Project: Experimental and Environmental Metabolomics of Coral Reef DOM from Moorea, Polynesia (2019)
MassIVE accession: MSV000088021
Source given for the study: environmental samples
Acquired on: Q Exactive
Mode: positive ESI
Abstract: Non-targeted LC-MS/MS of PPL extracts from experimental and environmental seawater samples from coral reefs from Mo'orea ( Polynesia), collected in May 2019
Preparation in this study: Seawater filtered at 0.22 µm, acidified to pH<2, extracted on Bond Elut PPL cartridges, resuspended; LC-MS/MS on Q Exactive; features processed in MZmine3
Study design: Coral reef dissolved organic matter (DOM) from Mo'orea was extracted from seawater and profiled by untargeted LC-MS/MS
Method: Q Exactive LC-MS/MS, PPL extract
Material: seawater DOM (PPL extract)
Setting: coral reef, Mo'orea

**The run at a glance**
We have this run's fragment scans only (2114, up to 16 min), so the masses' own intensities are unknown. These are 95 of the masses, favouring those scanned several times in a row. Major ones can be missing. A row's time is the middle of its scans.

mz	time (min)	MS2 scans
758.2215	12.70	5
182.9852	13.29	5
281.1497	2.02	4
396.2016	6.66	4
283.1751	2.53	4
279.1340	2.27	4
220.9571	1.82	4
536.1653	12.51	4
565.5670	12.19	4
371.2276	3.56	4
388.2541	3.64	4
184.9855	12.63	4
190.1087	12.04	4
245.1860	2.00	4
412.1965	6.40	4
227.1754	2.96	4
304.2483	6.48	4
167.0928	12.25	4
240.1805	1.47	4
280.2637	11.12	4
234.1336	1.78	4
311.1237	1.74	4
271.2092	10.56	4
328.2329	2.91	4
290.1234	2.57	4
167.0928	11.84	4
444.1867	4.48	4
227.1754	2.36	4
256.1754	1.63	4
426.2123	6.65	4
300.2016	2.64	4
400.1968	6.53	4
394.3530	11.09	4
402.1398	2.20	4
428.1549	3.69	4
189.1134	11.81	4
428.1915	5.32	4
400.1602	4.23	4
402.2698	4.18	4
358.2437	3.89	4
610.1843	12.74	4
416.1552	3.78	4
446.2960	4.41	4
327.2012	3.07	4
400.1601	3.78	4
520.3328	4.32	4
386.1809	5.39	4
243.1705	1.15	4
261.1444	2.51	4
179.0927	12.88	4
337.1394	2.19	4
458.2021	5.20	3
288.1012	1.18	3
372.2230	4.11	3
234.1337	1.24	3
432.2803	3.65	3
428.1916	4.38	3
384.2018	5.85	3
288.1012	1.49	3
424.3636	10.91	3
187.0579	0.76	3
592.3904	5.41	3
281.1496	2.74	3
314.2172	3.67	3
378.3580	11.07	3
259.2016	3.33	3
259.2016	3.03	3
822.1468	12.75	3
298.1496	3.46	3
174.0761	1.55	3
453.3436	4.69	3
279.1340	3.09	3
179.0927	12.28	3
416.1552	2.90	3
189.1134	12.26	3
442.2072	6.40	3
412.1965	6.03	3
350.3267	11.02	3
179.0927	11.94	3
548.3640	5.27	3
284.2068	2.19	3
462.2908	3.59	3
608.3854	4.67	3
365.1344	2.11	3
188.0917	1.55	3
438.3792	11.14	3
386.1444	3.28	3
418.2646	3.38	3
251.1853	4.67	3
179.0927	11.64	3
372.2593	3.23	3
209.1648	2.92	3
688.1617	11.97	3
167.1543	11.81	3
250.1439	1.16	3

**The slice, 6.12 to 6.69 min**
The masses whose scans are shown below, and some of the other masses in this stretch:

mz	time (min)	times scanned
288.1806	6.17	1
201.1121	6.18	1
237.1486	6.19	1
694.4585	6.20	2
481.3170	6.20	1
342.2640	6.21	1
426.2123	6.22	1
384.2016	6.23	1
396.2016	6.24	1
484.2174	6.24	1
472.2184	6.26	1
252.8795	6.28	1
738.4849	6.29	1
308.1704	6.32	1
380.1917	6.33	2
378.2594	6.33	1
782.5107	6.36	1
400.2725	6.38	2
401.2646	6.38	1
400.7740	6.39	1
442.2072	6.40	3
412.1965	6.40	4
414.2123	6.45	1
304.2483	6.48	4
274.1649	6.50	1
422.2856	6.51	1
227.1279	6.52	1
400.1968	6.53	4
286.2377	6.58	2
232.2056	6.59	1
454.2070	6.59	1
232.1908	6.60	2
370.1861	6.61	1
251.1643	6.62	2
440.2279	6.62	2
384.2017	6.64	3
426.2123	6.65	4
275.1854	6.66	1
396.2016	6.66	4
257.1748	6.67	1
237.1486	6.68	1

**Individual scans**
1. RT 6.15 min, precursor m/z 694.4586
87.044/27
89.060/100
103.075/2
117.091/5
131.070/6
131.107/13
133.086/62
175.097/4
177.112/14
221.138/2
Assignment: Ion C31H68NO15+, likely [M+NH4]+ of C31H64O15; structure open. Class: Organooxygen compounds.
Assigned peaks: 87.044 C4H7O2+; 89.060 C4H9O2+; 117.091 C6H13O2+; 131.070 C6H11O3+; 131.107 C7H15O2+; 133.086 C6H13O3+; 175.097 C8H15O4+; 177.112 C8H17O4+

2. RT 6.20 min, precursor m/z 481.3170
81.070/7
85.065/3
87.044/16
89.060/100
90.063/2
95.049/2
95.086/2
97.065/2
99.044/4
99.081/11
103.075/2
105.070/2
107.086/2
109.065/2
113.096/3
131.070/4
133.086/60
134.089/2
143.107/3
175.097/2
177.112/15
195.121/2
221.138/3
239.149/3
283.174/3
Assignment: Ranked ion formulas (unconfirmed): C27H45O7+, score 0.60. Under C27H45O7+: fragments: 131.070 C6H11O3+, 99.081 C6H11O+, 87.044 C4H7O2+, 81.070 C6H9+.

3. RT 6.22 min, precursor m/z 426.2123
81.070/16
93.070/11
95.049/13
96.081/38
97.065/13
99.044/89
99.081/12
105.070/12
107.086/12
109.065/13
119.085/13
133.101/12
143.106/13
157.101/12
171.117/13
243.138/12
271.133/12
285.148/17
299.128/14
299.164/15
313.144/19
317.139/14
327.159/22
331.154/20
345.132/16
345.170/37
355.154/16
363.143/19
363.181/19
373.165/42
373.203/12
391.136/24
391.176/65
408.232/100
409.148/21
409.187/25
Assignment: The ion is C21H32NO8+.
Assigned peaks: 81.070 C6H9+; 93.070 C7H9+; 95.049 C6H7O+; 97.065 C6H9O+; 99.044 C5H7O2+; 99.081 C6H11O+; 105.070 C8H9+; 107.086 C8H11+; 109.065 C7H9O+; 119.085 C9H11+; 133.101 C10H13+; 143.106 C8H15O2+; 157.101 C12H13+; 171.117 C13H15+; 243.138 C16H19O2+; 285.148 C18H21O3+; 299.128 C18H19O4+; 299.164 C19H23O3+; 313.144 C19H21O4+; 317.139 C18H21O5+; 327.159 C20H23O4+; 331.154 C19H23O5+; 345.132 C19H21O6+; 345.170 C20H25O5+; 355.154 C21H23O5+; 363.143 C19H23O7+; 363.181 C20H27O6+; 373.165 C21H25O6+; 391.176 C21H27O7+; 409.187 C21H29O8+

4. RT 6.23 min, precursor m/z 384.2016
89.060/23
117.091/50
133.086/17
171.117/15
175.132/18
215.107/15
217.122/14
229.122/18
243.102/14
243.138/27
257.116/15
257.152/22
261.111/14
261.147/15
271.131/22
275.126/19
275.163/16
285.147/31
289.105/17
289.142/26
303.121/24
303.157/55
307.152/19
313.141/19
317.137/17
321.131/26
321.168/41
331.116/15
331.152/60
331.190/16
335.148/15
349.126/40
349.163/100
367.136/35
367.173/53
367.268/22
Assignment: The ion is C19H30NO7+. A better scan would help confirm this.

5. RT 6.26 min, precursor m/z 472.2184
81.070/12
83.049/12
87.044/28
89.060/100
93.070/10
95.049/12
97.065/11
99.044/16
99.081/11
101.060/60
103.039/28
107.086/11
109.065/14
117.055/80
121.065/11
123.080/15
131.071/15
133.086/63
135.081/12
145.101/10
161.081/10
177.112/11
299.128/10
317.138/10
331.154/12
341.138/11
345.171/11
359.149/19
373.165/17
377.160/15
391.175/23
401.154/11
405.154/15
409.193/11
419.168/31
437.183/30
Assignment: Ion C22H34NO10+, likely [M+NH4]+ of C22H30O10; structure open.
Assigned peaks: 81.070 C6H9+; 83.049 C5H7O+; 87.044 C4H7O2+; 89.060 C4H9O2+; 93.070 C7H9+; 95.049 C6H7O+; 97.065 C6H9O+; 99.044 C5H7O2+; 99.081 C6H11O+; 101.060 C5H9O2+; 103.039 C4H7O3+; 107.086 C8H11+; 109.065 C7H9O+; 117.055 C5H9O3+; 121.065 C8H9O+; 123.080 C8H11O+; 131.071 C6H11O3+; 133.086 C6H13O3+; 135.081 C9H11O+; 145.101 C11H13+; 161.081 C7H13O4+; 177.112 C8H17O4+; 331.154 C19H23O5+; 341.138 C20H21O5+; 345.171 C20H25O5+; 359.149 C20H23O6+; 373.165 C21H25O6+; 377.160 C20H25O7+; 391.175 C21H27O7+; 405.154 C21H25O8+

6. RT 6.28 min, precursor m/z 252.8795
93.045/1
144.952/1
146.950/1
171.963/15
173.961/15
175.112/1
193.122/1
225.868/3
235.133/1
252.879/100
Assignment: Reads as inorganic or metal-containing ion.

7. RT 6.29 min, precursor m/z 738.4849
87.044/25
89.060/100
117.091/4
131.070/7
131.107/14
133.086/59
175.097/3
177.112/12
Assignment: Ion C33H72NO16+, likely [M+NH4]+ of C33H68O16; structure open. Class: Organooxygen compounds.
Chance of each structure for C33H68O16 [M+NH4]+: CCCOCCOCCOCCOCCOCCOCCOCCOCCOCCOCCOCCOCCOCCOCCOCCO: 0.20; not listed: 0.80
Assigned peaks: 87.044 C4H7O2+; 89.060 C4H9O2+; 131.070 C6H11O3+; 131.107 C7H15O2+; 133.086 C6H13O3+; 177.112 C8H17O4+

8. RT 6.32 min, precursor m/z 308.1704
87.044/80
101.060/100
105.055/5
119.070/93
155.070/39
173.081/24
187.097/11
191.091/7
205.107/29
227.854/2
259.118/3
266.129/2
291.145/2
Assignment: [M+NH4]+ of C13H22O7; best candidate, uncertain: COC(=O)CC(C)OC(=O)CC(C)OC(=O)CC(C)O. Class: Carboxylic acids and derivatives.
Chance of each structure for C13H22O7 [M+NH4]+: COC(=O)CC(C)OC(=O)CC(C)OC(=O)CC(C)O: 0.51; not listed: 0.49
Assigned peaks: 87.044 C4H7O2+; 101.060 C5H9O2+; 105.055 C4H9O3+; 119.070 C5H11O3+; 155.070 C8H11O3+; 173.081 C8H13O4+; 187.097 C9H15O4+; 191.091 C8H15O5+; 205.107 C9H17O5+

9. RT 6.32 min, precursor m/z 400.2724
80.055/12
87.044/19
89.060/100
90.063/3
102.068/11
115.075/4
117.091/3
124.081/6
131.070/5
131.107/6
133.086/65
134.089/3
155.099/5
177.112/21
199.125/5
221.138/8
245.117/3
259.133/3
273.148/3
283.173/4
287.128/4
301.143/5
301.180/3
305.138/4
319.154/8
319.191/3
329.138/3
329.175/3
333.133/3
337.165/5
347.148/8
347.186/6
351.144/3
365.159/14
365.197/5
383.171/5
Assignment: By mass alone: 133.086 C6H13O3+, 131.107 C7H15O2+, 89.060 C4H9O2+, 87.044 C4H7O2+.

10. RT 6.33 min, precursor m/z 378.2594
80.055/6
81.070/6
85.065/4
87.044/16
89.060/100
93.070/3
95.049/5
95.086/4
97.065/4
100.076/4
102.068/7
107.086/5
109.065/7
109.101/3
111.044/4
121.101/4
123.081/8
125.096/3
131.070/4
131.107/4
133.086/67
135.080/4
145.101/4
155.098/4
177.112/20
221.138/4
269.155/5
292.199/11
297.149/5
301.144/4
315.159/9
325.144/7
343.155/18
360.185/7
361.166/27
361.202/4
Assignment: By mass alone: 133.086 C6H13O3+, 123.081 C8H11O+, 109.065 C7H9O+, 107.086 C8H11+, 89.060 C4H9O2+, 87.044 C4H7O2+, 81.070 C6H9+.

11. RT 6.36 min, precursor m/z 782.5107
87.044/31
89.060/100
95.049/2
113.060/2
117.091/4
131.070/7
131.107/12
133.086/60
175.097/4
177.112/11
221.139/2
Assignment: Best ion formula, uncertain: C35H76NO17+.
Assigned peaks: 87.044 C4H7O2+; 89.060 C4H9O2+; 117.091 C6H13O2+; 131.070 C6H11O3+; 131.107 C7H15O2+; 133.086 C6H13O3+; 175.097 C8H15O4+; 177.112 C8H17O4+

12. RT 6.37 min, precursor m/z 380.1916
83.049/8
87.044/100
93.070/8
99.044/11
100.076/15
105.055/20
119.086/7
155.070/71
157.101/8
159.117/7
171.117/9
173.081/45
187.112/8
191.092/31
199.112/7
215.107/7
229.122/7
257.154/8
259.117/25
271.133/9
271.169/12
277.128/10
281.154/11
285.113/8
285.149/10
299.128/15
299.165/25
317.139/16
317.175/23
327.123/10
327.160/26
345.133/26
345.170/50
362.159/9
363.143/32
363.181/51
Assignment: [M+NH4]+ of C16H26O9; a weak lead is CC(O)CC(=O)OC(C)CC(=O)OC(C)CC(=O)OC(C)CC(=O)O or something close to it.
Chance of each structure for C16H26O9 [M+NH4]+: CC(O)CC(=O)OC(C)CC(=O)OC(C)CC(=O)OC(C)CC(=O)O: 0.41; not listed: 0.59
Assigned peaks: 83.049 C5H7O+; 87.044 C4H7O2+; 93.070 C7H9+; 99.044 C5H7O2+; 105.055 C4H9O3+; 119.086 C9H11+; 155.070 C8H11O3+; 157.101 C12H13+; 159.117 C12H15+; 171.117 C13H15+; 173.081 C8H13O4+; 187.112 C13H15O+; 191.092 C8H15O5+; 199.112 C14H15O+; 215.107 C14H15O2+; 229.122 C15H17O2+; 259.117 C12H19O6+; 277.128 C12H21O7+

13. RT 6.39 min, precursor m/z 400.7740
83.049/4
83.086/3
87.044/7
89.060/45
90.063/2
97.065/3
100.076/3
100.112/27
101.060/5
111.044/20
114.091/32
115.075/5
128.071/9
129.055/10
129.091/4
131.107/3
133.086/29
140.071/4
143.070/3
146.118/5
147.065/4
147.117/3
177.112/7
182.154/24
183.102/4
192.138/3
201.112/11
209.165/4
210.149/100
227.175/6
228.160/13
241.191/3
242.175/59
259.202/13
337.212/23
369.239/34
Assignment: By mass alone: 146.118 C7H16NO2+, 133.086 C6H13O3+, 129.055 C6H9O3+, 128.071 C6H10NO2+, 114.091 C6H12NO+, 111.044 C6H7O2+, 100.112 C6H14N+, 89.060 C4H9O2+, 87.044 C4H7O2+.

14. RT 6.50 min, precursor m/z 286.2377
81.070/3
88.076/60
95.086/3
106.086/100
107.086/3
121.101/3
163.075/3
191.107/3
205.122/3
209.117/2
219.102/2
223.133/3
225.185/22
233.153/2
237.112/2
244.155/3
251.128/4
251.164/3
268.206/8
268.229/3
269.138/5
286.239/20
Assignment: Tentatively the lipid FA 12:1 amide of diethanolamine (C16H31NO3, [M+H]+).
Assigned peaks: 88.076 C4H10NO+; 106.086 C4H12NO2+; 225.185 C14H25O2+; 286.239 C16H32NO3+ (precursor)

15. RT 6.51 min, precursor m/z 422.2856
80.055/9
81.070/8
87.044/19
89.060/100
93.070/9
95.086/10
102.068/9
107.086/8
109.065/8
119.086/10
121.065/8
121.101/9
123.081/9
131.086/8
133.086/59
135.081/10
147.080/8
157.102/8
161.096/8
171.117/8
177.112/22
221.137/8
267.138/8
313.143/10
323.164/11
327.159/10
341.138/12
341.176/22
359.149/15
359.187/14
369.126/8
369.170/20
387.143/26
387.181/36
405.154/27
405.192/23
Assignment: By mass alone: 171.117 C13H15+, 157.102 C12H13+, 135.081 C9H11O+, 133.086 C6H13O3+, 131.086 C10H11+, 123.081 C8H11O+, 121.101 C9H13+, 121.065 C8H9O+, 119.086 C9H11+, 109.065 C7H9O+, 107.086 C8H11+, 95.086 C7H11+, 93.070 C7H9+, 89.060 C4H9O2+, 87.044 C4H7O2+, 81.070 C6H9+.

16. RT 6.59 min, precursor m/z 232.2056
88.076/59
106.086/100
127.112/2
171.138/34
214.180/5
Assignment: No annotation.

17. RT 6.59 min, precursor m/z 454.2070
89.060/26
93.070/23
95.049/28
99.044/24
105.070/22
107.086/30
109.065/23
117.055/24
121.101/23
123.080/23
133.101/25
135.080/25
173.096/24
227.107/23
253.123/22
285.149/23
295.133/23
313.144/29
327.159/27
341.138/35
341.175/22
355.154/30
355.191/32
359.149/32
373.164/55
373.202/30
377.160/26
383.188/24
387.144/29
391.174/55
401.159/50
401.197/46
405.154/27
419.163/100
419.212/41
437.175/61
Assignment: Ion C22H32NO9+, likely [M+NH4]+ of C22H28O9; structure open.
Assigned peaks: 89.060 C4H9O2+; 93.070 C7H9+; 95.049 C6H7O+; 99.044 C5H7O2+; 105.070 C8H9+; 107.086 C8H11+; 109.065 C7H9O+; 117.055 C5H9O3+; 121.101 C9H13+; 123.080 C8H11O+; 133.101 C10H13+; 135.080 C9H11O+; 173.096 C12H13O+; 227.107 C15H15O2+; 285.149 C18H21O3+; 295.133 C19H19O3+; 313.144 C19H21O4+; 327.159 C20H23O4+; 341.138 C20H21O5+; 341.175 C21H25O4+; 355.154 C21H23O5+; 359.149 C20H23O6+; 373.164 C21H25O6+; 377.160 C20H25O7+; 387.144 C21H23O7+; 391.174 C21H27O7+; 401.159 C22H25O7+; 405.154 C21H25O8+

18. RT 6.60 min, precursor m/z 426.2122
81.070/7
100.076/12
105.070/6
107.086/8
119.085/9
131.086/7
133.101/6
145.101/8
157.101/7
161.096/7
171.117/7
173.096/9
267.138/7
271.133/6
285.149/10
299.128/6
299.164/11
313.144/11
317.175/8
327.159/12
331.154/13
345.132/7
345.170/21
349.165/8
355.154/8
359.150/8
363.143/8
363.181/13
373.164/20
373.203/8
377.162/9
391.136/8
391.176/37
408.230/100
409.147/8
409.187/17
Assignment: Ion C21H32NO8+, likely [M+NH4]+ of C21H28O8; structure open.
Assigned peaks: 81.070 C6H9+; 105.070 C8H9+; 107.086 C8H11+; 119.085 C9H11+; 131.086 C10H11+; 133.101 C10H13+; 145.101 C11H13+; 157.101 C12H13+; 161.096 C11H13O+; 171.117 C13H15+; 173.096 C12H13O+; 267.138 C18H19O2+; 285.149 C18H21O3+; 299.128 C18H19O4+; 299.164 C19H23O3+; 313.144 C19H21O4+; 317.175 C19H25O4+; 327.159 C20H23O4+; 331.154 C19H23O5+; 345.132 C19H21O6+; 345.170 C20H25O5+; 349.165 C19H25O6+; 355.154 C21H23O5+; 359.150 C20H23O6+; 363.143 C19H23O7+; 363.181 C20H27O6+; 373.164 C21H25O6+; 391.176 C21H27O7+; 409.187 C21H29O8+

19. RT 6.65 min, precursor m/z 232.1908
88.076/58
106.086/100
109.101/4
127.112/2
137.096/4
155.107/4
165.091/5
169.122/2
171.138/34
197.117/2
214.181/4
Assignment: [M+H]+ of C12H25NO3; best candidate, uncertain: N,N-bis(2-hydroxyethyl)octanamide, CCCCCCCC(=O)N(CCO)CCO. Class: Fatty Acyls.
Chance of each structure for C12H25NO3 [M+H]+: N,N-bis(2-hydroxyethyl)octanamide, CCCCCCCC(=O)N(CCO)CCO: 0.61; not listed: 0.39
Assigned peaks: 88.076 C4H10NO+; 106.086 C4H12NO2+; 109.101 C8H13+; 155.107 C9H15O2+; 171.138 C10H19O2+; 214.181 C12H24NO2+

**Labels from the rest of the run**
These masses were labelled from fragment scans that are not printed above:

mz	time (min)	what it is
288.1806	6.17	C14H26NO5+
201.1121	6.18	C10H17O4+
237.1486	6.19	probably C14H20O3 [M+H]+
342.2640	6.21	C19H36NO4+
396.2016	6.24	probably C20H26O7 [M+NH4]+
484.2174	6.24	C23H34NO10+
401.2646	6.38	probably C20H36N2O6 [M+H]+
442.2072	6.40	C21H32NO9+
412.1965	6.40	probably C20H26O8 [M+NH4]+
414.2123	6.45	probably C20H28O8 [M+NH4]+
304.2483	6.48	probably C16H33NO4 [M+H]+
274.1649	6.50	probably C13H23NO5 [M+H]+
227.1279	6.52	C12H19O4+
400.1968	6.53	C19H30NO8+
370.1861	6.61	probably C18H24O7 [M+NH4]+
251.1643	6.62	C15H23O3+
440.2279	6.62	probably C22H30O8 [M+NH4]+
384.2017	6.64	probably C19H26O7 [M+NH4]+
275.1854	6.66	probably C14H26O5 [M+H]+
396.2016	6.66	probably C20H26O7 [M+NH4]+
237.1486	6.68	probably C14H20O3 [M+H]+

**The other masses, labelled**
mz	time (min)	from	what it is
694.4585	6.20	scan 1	probably C31H64O15 [M+NH4]+, in a PEG-type series, so probably a contaminant
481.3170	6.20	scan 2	unlabelled
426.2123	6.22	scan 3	C21H32NO8+
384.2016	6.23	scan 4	probably C19H30NO7+
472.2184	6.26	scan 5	probably C22H30O10 [M+NH4]+
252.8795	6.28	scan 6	probably an inorganic or metal-containing ion
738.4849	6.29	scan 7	probably C33H68O16 [M+NH4]+, in a PEG-type series, so probably a contaminant
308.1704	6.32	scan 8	tentatively COC(=O)CC(C)OC(=O)CC(C)OC(=O)CC(C)O, C13H22O7 [M+NH4]+
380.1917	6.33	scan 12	tentatively CC(O)CC(=O)OC(C)CC(=O)OC(C)CC(=O)OC(C)CC(=O)O or an isomer, C16H26O9 [M+NH4]+
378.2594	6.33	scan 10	unlabelled
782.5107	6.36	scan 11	tentatively C35H76NO17+, in a PEG-type series, so probably a contaminant
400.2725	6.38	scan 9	unlabelled
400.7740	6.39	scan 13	unlabelled
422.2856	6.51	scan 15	unlabelled
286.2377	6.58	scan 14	tentatively FA 12:1 amide of diethanolamine, C16H31NO3 [M+H]+, usually a lab contaminant
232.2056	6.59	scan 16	unlabelled
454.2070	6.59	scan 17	probably C22H28O9 [M+NH4]+
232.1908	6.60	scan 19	tentatively N,N-bis(2-hydroxyethyl)octanamide, C12H25NO3 [M+H]+, usually a lab contaminant
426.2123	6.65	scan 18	probably C21H28O8 [M+NH4]+
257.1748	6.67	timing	probably [M+H-H2O]+ of the molecule that gives 275.1854 (C14H26O5)

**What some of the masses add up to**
- At 6.66 min, 2 masses probably come from one molecule, C14H26O5: 275.1854 [M+H]+ and 257.1748 [M+H-H2O]+.